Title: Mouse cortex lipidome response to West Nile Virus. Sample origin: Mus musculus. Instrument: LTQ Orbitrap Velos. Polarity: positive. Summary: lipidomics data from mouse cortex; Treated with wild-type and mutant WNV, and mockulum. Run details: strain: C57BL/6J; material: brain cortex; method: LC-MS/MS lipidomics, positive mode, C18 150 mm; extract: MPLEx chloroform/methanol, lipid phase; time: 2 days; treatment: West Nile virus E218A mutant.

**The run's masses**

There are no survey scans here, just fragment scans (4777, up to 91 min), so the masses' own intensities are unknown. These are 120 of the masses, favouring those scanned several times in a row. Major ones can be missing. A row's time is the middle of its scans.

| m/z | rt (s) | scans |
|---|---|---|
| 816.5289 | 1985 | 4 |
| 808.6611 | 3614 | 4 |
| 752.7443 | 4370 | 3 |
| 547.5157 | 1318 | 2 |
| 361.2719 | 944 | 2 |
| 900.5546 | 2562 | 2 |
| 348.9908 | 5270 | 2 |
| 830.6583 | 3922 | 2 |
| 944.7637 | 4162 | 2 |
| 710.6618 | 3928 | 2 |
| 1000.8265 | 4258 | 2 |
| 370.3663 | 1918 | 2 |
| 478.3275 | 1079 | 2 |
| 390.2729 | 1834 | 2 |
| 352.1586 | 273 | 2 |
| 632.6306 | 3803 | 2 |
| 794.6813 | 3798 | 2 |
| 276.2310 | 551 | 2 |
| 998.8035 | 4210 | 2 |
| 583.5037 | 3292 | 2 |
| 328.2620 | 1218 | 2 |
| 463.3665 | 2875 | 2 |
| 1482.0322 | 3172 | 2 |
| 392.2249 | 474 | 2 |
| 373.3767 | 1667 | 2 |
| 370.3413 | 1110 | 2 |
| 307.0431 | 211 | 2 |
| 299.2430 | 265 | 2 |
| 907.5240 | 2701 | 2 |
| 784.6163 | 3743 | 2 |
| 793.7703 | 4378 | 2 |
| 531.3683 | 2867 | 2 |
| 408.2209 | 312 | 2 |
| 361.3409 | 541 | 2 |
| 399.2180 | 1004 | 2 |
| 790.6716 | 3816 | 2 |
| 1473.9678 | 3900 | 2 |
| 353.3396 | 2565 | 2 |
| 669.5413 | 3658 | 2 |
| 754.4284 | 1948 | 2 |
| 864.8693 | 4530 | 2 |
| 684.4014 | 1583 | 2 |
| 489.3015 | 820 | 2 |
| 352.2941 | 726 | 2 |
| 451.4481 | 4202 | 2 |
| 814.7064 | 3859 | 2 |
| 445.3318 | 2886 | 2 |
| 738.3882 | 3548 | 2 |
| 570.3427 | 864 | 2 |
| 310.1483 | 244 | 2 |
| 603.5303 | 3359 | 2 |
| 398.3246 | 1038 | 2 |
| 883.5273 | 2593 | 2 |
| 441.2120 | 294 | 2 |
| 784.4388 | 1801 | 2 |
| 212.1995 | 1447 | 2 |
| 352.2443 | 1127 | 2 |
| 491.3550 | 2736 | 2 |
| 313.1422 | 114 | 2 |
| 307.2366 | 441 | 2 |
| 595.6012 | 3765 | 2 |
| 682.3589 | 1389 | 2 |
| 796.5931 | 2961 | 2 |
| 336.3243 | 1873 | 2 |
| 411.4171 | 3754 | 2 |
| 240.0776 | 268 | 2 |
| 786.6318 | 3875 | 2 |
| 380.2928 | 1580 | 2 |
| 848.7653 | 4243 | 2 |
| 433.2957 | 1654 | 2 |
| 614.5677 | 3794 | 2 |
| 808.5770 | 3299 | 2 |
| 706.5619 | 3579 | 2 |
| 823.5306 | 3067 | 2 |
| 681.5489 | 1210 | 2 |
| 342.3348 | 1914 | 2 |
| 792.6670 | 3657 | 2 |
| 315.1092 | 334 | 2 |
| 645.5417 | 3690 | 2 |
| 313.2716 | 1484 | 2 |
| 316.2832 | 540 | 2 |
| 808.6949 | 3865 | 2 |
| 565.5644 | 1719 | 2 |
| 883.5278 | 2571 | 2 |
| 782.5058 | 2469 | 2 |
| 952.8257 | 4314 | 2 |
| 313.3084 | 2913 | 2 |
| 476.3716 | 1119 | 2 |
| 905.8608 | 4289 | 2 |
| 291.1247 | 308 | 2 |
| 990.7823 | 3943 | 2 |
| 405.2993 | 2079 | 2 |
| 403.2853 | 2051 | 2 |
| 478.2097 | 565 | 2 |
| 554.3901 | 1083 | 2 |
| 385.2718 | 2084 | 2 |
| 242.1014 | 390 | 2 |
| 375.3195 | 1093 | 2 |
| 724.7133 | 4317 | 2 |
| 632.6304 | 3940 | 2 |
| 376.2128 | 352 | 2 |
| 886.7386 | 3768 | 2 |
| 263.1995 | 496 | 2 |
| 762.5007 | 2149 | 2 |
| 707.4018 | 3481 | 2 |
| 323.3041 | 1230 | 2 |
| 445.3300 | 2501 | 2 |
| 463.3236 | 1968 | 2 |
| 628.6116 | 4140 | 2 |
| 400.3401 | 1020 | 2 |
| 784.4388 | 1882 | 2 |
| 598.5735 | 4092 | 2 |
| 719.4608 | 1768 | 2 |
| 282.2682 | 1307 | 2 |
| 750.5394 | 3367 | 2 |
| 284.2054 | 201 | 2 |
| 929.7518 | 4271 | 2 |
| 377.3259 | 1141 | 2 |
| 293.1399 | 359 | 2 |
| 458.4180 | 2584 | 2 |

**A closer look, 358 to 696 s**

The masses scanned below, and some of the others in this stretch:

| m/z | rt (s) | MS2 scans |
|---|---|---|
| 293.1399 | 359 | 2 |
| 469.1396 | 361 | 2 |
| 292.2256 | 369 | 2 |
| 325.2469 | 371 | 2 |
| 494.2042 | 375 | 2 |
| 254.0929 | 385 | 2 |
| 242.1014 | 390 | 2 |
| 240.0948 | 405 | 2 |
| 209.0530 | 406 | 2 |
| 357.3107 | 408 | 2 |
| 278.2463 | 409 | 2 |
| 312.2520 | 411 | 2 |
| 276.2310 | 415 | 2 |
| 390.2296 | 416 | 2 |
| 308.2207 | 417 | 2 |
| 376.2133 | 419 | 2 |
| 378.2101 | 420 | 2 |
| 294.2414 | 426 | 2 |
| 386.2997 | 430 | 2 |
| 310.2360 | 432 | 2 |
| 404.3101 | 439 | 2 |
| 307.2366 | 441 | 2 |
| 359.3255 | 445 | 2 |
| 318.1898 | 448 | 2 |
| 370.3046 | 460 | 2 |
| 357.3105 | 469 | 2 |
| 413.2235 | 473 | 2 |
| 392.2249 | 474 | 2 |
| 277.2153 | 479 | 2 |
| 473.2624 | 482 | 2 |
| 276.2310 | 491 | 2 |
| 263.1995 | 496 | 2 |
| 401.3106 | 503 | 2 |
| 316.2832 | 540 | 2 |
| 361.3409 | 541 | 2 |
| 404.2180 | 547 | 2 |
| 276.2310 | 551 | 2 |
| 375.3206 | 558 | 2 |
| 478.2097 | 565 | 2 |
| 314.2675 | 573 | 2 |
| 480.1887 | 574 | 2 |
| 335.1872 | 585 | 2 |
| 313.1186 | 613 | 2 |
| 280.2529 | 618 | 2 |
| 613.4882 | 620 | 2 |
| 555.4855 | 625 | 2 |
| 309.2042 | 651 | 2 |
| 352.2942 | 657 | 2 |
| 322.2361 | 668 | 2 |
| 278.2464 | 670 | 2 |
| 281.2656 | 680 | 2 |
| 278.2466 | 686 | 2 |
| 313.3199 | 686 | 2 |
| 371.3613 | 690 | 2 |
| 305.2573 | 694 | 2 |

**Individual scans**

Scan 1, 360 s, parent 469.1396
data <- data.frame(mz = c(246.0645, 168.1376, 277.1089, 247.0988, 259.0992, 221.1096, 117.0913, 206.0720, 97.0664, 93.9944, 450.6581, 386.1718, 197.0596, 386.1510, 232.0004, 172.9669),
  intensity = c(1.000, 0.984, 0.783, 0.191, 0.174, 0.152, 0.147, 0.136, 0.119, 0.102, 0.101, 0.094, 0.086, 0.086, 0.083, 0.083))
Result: Tentative composition C24H28Cl2N2NaO2+. Another ion of the same compound would help confirm this. (p = 0.51).
Peak assignments:
- 117.0913 C6H13O2+
- 168.1376 C10H18NO+
- 172.9669 C6H3Cl2N2+
- 206.0720 C12H13ClN+
- 246.0645 C12H14ClNNaO+

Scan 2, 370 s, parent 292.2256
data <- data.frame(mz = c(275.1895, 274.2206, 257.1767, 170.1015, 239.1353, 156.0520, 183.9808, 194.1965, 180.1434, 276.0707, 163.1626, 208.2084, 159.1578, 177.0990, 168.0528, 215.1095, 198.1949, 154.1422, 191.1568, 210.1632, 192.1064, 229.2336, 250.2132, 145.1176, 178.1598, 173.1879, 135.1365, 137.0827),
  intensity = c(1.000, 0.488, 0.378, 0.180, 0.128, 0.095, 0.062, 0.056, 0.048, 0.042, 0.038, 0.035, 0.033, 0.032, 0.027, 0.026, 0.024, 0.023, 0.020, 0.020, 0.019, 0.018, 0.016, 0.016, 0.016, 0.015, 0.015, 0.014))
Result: Tentative composition C18H30NO2+.

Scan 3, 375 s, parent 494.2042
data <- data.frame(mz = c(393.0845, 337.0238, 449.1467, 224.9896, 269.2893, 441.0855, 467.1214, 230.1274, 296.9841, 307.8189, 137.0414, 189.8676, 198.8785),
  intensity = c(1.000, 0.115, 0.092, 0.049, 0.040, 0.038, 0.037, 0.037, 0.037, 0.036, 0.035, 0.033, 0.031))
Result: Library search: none. Candidate ion formulas, none certain: C30H28N3O4+, score 0.21.

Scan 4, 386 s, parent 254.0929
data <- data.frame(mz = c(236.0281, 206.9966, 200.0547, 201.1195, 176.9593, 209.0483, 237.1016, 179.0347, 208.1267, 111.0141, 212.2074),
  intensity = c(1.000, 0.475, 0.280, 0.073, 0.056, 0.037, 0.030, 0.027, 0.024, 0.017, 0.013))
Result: Composition C13H17ClNO2+; not identified further. A better scan would help confirm this. Some main peaks are unassigned, so the spectrum may be mixed.

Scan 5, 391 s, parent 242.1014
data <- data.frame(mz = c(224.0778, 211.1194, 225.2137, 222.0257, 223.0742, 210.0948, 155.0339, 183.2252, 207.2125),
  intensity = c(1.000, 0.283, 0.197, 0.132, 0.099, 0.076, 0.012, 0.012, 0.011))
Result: Tentative composition C11H16NO5+. A better scan would help confirm this. Some main peaks are unassigned, so the spectrum may be mixed.

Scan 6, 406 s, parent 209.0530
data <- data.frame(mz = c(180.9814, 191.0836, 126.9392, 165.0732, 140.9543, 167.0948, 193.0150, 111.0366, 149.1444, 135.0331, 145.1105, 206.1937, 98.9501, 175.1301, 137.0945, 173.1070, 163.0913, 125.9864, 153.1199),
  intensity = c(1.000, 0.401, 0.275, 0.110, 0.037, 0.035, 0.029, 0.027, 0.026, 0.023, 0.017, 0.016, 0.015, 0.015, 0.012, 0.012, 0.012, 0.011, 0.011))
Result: Tentative composition C12H12ClO+. The selected precursor is its M+2 isotope peak.

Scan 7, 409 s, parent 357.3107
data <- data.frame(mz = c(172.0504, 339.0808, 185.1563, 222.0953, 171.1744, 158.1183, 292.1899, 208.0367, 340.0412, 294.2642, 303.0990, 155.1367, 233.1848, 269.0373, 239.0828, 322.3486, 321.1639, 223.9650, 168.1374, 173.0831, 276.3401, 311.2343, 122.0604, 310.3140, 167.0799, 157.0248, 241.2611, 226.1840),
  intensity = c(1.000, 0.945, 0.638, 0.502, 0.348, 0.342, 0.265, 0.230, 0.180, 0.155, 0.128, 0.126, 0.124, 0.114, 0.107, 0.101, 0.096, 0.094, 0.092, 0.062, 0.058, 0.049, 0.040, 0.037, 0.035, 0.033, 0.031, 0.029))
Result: Tentative composition C20H41N2O3+. A better scan would help confirm this. Some main peaks are unassigned, so the spectrum may be mixed.

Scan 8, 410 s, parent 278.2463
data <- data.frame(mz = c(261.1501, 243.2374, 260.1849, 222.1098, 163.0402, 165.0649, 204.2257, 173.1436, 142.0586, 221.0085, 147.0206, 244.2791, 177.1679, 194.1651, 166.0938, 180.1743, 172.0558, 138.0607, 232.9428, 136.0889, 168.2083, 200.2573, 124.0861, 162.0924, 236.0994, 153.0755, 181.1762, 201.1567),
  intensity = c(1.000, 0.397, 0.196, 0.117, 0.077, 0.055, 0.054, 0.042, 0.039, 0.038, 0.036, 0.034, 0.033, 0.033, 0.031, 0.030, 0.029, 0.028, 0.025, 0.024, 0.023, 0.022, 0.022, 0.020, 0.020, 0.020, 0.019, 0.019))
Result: Composition C18H32NO+; not identified further. A better scan would help confirm this. Some main peaks are unassigned, so the spectrum may be mixed.

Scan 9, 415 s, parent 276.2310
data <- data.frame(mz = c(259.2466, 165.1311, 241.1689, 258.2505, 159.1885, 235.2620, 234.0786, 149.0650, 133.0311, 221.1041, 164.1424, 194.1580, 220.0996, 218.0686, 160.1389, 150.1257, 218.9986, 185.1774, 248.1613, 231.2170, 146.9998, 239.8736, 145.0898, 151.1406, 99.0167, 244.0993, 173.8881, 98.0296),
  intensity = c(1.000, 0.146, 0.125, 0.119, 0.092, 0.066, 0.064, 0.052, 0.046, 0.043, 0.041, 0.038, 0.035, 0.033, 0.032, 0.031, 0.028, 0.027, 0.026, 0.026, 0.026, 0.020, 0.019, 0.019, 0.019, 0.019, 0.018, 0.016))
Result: Composition C18H30NO+; not identified further. A better scan would help confirm this. Some main peaks are unassigned, so the spectrum may be mixed.

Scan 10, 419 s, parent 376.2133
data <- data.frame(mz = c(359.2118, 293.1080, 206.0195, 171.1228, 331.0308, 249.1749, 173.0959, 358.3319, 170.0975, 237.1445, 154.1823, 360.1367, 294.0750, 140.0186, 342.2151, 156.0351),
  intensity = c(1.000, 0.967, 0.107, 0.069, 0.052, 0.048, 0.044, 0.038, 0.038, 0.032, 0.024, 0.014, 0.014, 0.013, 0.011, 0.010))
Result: Tentative composition C21H31ClN3O+. A better scan would help confirm this.

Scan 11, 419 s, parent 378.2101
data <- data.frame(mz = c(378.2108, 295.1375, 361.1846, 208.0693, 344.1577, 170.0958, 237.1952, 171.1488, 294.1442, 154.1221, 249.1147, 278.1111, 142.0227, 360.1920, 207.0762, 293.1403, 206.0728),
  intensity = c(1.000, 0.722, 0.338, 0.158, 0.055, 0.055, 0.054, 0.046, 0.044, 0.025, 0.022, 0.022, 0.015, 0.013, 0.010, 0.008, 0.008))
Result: Tentative composition C21H31ClN3O+. The selected precursor is its M+2 isotope peak.

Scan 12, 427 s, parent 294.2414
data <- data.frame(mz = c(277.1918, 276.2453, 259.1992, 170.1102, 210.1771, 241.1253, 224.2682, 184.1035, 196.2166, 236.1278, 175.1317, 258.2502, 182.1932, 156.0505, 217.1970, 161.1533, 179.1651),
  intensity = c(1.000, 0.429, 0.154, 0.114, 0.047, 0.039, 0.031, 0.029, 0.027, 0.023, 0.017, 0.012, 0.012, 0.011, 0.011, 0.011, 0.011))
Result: Composition C18H32NO2+; not identified further. A better scan would help confirm this. Some main peaks are unassigned, so the spectrum may be mixed.

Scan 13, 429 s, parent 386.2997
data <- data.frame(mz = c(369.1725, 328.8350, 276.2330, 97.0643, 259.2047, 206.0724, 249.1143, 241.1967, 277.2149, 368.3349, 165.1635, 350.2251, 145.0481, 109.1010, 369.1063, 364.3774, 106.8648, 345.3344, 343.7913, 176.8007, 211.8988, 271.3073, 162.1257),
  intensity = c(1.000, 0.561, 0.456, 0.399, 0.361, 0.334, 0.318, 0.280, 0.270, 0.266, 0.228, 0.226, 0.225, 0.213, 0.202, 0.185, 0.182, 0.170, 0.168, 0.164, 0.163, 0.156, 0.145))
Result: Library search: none. No confident formula. By mass alone: 165.1635 C12H21+, 109.1010 C8H13+, 97.0643 C6H9O+.

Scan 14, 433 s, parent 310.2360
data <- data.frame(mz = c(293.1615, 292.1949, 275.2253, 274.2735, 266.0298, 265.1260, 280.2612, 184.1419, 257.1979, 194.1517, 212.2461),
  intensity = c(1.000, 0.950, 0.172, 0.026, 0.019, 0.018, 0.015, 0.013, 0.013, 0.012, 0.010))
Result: Composition C18H32NO3+; not identified further. A better scan would help confirm this. Some main peaks are unassigned, so the spectrum may be mixed.

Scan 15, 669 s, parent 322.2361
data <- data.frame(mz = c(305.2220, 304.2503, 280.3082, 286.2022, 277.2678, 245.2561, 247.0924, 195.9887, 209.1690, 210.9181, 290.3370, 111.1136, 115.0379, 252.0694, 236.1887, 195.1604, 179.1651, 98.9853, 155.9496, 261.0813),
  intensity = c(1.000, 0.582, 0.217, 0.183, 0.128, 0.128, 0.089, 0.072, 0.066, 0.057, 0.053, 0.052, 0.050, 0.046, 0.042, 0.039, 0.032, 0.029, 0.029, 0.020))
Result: Tentative composition C19H32NO3+. A better scan would help confirm this. Some main peaks are unassigned, so the spectrum may be mixed.

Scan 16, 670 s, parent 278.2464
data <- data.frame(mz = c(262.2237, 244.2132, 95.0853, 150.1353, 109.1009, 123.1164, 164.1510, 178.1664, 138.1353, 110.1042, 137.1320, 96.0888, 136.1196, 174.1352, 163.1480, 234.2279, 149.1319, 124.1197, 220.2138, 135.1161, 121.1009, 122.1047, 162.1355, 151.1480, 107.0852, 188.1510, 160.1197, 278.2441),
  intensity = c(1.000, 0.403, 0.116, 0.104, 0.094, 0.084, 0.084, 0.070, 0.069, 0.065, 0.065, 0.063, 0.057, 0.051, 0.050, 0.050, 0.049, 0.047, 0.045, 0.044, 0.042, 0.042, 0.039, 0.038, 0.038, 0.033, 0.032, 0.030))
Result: Composition C18H32NO+; not identified further. A better scan would help confirm this. Some main peaks are unassigned, so the spectrum may be mixed.

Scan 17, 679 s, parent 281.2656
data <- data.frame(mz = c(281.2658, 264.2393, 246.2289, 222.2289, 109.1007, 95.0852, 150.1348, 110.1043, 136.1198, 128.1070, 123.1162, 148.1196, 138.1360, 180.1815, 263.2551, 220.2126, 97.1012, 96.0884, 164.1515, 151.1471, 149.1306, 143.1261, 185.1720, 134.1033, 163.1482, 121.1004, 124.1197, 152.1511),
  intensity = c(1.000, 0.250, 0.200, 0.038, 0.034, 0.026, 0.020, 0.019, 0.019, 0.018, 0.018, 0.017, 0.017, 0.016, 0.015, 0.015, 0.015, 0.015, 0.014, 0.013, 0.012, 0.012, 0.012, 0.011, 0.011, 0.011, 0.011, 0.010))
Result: Composition C18H34NO+; not identified further. The selected precursor is its M+1 isotope peak.

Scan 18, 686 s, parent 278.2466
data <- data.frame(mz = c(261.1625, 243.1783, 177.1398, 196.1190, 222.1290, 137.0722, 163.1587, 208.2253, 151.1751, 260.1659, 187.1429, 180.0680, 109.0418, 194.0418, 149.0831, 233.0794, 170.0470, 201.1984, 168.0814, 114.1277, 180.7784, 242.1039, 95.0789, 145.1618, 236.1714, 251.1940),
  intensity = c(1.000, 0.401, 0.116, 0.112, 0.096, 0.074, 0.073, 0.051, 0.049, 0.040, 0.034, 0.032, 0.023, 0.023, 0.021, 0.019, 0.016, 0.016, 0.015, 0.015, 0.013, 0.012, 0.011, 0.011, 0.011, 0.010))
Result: Composition C18H32NO+; not identified further. A better scan would help confirm this. Some main peaks are unassigned, so the spectrum may be mixed.

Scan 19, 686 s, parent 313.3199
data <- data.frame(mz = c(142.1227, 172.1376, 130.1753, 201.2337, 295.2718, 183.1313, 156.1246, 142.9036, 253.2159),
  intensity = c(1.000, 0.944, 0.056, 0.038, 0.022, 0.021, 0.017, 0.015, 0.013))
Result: C19H41N2O+; most likely C19H40N2O as [M+H]+. No structure assigned. (p = 0.93). Class: Carboxylic acids and derivatives. A better scan would help confirm this.
Peak assignments:
- 142.1227 C8H16NO+

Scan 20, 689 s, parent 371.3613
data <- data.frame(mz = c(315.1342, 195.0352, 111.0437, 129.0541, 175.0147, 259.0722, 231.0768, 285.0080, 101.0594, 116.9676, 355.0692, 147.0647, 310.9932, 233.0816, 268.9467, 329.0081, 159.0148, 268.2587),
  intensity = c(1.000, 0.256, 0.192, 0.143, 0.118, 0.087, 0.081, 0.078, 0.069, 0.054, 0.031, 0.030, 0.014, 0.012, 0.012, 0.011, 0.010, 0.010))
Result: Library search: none. No confident formula. By mass alone: 129.0541 C6H9O3+, 111.0437 C6H7O2+, 101.0594 C5H9O2+.

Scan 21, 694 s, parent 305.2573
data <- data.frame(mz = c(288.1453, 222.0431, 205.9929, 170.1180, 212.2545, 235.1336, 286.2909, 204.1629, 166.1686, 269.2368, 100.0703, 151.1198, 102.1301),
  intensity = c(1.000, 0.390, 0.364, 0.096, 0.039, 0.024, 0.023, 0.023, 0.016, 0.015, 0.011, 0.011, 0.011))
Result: Composition C19H33N2O+; not identified further. A better scan would help confirm this.

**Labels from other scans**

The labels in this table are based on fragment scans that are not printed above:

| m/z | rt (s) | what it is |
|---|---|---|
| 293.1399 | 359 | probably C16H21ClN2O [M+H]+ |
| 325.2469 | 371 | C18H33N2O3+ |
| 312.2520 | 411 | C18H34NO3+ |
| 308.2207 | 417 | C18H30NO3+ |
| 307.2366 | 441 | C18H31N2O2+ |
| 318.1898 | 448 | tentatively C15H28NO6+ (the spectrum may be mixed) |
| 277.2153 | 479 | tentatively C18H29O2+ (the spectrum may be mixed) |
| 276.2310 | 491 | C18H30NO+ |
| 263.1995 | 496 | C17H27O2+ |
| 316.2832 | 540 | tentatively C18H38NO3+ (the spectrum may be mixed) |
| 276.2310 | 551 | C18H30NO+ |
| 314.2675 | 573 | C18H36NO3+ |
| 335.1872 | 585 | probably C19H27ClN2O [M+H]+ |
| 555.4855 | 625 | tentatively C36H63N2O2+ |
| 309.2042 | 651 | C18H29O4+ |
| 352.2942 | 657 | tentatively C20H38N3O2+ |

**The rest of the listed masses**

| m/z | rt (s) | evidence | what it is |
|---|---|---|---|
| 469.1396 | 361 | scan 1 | tentatively C24H28Cl2N2NaO2+ |
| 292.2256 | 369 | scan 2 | tentatively C18H30NO2+ |
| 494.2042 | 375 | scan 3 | unassigned |
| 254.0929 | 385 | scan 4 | probably C13H17ClNO2+ (the spectrum may be mixed) |
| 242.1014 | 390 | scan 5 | tentatively C11H16NO5+ (the spectrum may be mixed) |
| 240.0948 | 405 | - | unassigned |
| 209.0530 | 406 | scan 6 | perhaps an isotope peak of C12H12ClO+ |
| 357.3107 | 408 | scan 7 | tentatively C20H41N2O3+ (the spectrum may be mixed) |
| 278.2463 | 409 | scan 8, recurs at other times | probably C18H32NO+ (the spectrum may be mixed) (perhaps background, or a peak's tail) |
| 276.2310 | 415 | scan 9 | probably C18H30NO+ (the spectrum may be mixed) |
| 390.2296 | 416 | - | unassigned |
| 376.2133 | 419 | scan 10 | tentatively C21H31ClN3O+ |
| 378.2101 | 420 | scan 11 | perhaps an isotope peak of C21H31ClN3O+ |
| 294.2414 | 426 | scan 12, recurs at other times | probably C18H32NO2+ (the spectrum may be mixed) (perhaps background, or a peak's tail) |
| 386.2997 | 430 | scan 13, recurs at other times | unassigned (perhaps background, or a peak's tail) |
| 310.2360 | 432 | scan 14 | probably C18H32NO3+ (the spectrum may be mixed) |
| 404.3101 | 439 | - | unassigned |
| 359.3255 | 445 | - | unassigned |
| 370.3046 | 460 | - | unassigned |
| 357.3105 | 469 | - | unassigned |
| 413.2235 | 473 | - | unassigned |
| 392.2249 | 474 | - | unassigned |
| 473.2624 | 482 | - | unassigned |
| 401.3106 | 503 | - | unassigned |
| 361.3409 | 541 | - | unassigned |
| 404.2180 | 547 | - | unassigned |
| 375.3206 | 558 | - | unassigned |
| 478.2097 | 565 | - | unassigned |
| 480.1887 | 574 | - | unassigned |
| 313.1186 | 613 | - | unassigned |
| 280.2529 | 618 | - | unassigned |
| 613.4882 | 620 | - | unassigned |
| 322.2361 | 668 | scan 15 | tentatively C19H32NO3+ (the spectrum may be mixed) |
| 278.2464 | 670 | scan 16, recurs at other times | probably C18H32NO+ (the spectrum may be mixed) (perhaps background, or a peak's tail) |
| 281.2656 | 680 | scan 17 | perhaps an isotope peak of C18H34NO+ |
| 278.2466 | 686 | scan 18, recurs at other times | probably C18H32NO+ (the spectrum may be mixed) (perhaps background, or a peak's tail) |
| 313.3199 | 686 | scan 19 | probably C19H40N2O [M+H]+ |
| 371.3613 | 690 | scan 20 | unassigned |
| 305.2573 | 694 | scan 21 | probably C19H33N2O+ |